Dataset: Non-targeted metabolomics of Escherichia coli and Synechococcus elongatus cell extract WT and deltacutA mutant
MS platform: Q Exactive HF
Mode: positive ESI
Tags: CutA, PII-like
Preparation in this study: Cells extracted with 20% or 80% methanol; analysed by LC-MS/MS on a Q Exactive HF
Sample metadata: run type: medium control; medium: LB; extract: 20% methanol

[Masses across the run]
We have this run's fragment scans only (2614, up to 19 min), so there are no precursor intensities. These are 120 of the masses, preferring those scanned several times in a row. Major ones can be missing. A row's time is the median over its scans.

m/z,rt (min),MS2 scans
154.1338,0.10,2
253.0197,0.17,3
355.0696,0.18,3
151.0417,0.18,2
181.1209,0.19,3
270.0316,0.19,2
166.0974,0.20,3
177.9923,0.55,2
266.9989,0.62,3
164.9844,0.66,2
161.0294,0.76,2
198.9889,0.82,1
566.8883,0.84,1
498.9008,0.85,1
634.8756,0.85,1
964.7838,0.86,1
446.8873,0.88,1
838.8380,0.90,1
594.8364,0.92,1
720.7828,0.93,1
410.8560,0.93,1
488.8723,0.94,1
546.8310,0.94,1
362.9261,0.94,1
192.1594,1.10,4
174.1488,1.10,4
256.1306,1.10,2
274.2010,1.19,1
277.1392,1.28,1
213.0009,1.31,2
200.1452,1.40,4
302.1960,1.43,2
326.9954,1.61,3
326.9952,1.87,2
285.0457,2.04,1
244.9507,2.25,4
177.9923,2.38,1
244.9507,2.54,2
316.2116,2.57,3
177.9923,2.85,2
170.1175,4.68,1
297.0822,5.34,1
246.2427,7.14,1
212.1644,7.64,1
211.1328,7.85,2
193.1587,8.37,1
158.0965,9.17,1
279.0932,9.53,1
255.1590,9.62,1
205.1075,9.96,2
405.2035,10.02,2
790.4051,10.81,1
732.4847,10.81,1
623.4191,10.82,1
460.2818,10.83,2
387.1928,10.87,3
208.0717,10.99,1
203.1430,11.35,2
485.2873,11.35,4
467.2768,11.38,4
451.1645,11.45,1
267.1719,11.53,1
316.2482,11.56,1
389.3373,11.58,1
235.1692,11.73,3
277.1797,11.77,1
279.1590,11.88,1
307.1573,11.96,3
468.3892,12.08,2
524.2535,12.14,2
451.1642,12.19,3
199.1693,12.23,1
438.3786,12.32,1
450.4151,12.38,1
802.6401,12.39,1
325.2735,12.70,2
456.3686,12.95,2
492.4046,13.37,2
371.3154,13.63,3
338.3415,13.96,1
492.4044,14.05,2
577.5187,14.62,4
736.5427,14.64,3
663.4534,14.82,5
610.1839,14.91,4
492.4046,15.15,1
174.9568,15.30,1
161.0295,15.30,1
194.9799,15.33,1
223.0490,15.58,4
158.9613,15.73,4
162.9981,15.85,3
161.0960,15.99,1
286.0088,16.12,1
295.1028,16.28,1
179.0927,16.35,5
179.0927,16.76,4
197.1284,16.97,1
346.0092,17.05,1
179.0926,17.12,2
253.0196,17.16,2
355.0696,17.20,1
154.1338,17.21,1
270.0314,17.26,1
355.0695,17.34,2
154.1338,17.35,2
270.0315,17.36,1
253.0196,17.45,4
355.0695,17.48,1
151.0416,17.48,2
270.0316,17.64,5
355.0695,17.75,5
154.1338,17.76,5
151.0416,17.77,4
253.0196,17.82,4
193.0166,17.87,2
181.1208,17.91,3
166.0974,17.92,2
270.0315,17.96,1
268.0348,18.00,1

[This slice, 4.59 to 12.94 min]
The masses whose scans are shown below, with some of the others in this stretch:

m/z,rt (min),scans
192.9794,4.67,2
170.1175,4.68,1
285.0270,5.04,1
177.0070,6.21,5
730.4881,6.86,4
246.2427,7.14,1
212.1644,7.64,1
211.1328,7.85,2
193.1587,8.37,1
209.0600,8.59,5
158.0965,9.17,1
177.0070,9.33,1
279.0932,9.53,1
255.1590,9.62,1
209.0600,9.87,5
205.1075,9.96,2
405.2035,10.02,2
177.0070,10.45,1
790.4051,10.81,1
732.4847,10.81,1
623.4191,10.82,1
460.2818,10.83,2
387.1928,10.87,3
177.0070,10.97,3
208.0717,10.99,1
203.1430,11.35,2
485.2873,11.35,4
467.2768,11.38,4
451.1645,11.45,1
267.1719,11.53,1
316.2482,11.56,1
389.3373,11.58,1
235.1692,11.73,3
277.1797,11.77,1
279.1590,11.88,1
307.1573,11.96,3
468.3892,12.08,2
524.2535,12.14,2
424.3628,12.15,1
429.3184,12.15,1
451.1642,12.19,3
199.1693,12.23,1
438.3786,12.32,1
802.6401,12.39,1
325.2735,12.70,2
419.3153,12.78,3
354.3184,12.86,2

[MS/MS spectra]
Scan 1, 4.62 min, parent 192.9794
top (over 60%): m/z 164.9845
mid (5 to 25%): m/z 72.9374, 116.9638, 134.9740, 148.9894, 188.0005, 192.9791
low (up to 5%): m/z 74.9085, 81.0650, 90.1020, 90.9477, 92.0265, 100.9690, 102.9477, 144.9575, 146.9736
Reads as inorganic or metal-containing ion. Estimated probability 0.80.

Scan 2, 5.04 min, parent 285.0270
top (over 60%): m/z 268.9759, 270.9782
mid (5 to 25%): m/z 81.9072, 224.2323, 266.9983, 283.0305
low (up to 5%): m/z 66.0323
Reads as inorganic or metal-containing ion. Estimated probability 0.80.

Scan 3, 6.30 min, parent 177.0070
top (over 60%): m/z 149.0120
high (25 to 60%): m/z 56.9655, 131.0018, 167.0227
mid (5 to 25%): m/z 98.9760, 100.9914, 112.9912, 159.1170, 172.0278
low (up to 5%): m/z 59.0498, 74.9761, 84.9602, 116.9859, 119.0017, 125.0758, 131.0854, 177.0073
Likely calcium adduct ion: CaC4H9O5+. Estimated probability 0.97.

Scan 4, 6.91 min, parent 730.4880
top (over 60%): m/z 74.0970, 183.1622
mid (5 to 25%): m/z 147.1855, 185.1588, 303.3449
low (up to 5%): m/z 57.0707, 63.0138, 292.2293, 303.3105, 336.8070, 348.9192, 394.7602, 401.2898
Low-mass fragments fit 74.0970 C4H12N+. Ranked ion formulas (unconfirmed): C42H68NO9+ 0.35. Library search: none.

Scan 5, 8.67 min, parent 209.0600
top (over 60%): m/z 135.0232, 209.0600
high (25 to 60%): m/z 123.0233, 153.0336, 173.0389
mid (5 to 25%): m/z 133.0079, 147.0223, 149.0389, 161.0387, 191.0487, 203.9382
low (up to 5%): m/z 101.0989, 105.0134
Precursor loses 2 H2O to 173.0389. Ranked ion formulas (unconfirmed): C14H9O2+ 0.87. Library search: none.

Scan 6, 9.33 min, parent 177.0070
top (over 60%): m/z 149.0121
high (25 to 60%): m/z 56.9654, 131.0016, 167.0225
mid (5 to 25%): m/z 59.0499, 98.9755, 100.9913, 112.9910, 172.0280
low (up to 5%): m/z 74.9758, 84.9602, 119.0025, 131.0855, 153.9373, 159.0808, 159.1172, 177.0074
Likely calcium adduct ion: CaC4H9O5+. Estimated probability 0.97.

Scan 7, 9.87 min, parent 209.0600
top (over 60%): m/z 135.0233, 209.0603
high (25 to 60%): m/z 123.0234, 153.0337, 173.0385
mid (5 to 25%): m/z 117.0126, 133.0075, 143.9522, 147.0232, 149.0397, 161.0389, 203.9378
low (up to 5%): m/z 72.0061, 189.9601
Precursor loses 2 H2O to 173.0385. Ranked ion formulas (unconfirmed): C14H9O2+ 0.67. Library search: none.

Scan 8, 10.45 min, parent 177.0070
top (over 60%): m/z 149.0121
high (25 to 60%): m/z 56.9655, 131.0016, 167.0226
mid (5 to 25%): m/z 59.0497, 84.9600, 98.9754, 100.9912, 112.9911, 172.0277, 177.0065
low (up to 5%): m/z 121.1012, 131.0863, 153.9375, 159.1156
Likely calcium adduct ion: CaC4H9O5+. Estimated probability 0.97.

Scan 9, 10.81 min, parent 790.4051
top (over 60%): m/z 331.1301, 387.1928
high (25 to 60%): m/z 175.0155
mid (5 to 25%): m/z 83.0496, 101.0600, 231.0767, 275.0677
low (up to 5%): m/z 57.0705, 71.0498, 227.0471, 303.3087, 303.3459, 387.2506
Low-mass fragments fit 101.0600 C5H9O2+, 83.0496 C5H7O+. No confident formula. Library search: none.

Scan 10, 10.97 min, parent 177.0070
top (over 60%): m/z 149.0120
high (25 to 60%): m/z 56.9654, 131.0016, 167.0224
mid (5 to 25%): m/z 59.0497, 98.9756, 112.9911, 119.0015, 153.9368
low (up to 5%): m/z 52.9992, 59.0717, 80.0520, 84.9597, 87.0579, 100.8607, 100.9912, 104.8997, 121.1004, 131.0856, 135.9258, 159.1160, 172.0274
Likely calcium adduct ion: CaC4H9O5+. Estimated probability 0.97.

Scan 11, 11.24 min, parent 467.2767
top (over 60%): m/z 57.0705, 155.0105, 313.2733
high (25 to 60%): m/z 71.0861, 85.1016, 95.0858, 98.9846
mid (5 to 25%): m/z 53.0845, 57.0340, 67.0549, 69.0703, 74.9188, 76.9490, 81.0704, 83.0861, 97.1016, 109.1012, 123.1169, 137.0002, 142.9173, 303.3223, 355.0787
Ion formula probably C22H44O8P+. Estimated probability 0.68.

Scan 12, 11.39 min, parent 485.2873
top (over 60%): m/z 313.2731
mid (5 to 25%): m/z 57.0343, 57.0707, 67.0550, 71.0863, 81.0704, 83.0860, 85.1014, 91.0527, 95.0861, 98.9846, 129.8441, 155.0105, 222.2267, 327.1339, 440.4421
The ion is C22H46O9P+.

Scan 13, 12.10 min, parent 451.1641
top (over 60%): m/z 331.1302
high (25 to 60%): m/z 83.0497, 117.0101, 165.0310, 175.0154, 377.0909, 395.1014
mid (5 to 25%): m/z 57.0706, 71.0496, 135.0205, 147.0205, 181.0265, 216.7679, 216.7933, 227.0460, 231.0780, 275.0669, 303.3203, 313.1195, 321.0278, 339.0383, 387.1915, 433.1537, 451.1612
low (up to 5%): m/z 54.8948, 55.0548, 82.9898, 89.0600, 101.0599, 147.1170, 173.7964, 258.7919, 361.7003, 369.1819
Precursor loses H2O to 433.1537, C4H8 to 395.1014. Ion formula probably C19H33O8P2+. Estimated probability 0.61.

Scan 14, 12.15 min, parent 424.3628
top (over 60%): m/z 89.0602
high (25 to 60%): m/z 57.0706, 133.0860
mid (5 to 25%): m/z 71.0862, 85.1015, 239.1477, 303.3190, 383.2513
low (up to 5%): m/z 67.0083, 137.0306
[M+NH4]+ of C22H46O6; a weak lead is Laureth-5, CCCCCCCCCCCCOCCOCCOCCOCCOCCO or something close to it. Estimated probability 0.67. Likely class: Organooxygen compounds.

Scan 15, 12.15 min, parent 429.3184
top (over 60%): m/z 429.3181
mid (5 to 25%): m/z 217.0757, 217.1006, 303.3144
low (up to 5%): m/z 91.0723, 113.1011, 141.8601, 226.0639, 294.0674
Comes out with scan 14, and together they fit one molecule, C22H46O6, as [M+NH4]+ there and [M+Na]+ here. The ion is then C22H46NaO6+.

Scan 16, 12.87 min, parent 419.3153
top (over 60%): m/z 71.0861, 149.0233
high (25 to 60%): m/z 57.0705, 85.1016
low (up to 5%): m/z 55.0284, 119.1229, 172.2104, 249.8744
Low-mass fragments fit 85.1016 C6H13+, 71.0861 C5H11+. Ranked ion formulas (unconfirmed): C26H43O4+ 0.85. Top candidate: [M+H]+ of C26H42O4. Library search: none.

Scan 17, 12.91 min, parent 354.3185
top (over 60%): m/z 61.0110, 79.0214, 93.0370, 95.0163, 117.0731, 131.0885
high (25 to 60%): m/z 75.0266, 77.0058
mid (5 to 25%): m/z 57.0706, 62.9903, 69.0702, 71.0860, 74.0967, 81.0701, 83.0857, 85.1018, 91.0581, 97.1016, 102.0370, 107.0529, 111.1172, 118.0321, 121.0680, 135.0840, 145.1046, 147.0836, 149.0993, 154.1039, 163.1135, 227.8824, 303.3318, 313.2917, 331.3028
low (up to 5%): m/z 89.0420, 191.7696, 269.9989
Low-mass fragments fit 97.1016 C7H13+, 83.0857 C6H11+, 81.0701 C6H9+, 74.0967 C4H12N+, 71.0860 C5H11+. No confident formula. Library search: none.

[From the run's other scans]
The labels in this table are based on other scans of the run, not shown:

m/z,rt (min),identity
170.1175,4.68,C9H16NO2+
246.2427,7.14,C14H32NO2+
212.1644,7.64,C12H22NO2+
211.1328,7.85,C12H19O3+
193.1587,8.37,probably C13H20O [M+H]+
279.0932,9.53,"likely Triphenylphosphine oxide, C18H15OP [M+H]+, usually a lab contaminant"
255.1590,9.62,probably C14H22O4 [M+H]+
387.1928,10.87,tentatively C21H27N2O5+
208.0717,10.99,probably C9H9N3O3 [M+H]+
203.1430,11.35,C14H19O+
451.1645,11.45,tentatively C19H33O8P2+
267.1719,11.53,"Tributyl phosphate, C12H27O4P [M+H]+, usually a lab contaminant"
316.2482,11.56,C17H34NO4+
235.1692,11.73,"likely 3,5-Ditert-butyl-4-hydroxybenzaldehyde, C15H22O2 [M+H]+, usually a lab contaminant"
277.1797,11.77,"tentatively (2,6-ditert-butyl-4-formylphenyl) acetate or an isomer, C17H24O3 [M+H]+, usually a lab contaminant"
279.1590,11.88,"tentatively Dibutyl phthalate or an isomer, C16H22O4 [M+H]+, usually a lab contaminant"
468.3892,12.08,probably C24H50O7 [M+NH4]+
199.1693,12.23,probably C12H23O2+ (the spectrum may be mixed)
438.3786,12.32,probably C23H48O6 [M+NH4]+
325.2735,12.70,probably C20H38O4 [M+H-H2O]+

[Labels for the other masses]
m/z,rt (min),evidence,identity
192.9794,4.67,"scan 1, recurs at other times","probably an inorganic or metal-containing ion (perhaps background, or a peak's tail)"
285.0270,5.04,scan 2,probably an inorganic or metal-containing ion
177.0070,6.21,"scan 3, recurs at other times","probably a calcium adduct ion (perhaps background, or a peak's tail)"
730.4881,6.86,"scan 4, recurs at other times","no label (perhaps background, or a peak's tail)"
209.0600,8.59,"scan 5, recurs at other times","no label (perhaps background, or a peak's tail)"
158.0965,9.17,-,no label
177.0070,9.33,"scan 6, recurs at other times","probably a calcium adduct ion (perhaps background, or a peak's tail)"
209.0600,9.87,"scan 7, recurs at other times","no label (perhaps background, or a peak's tail)"
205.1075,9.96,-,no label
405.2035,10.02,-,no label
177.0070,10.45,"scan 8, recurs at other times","probably a calcium adduct ion (perhaps background, or a peak's tail)"
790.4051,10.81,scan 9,no label
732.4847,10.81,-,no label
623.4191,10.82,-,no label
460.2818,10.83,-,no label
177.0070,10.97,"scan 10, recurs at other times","probably a calcium adduct ion (perhaps background, or a peak's tail)"
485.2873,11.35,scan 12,probably C22H46O9P+
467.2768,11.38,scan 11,tentatively C22H44O8P+
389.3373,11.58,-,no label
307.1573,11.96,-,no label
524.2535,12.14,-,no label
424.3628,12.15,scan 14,"tentatively Laureth-5 or an isomer, C22H46O6 [M+NH4]+, usually a lab contaminant"
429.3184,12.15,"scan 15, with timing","probably [M+Na]+ of the molecule that gives 424.3628 (tentatively Laureth-5 or an isomer), usually a lab contaminant"
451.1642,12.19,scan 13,tentatively C19H33O8P2+
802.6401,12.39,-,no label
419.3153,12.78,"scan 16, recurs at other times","no label (perhaps background, or a peak's tail)"
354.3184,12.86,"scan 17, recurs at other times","no label (perhaps background, or a peak's tail)"

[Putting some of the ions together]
- At 12.15 min, 2 masses probably come from one molecule, tentatively Laureth-5 or an isomer (C22H46O6), usually a lab contaminant: 424.3628 [M+NH4]+ and 429.3184 [M+Na]+.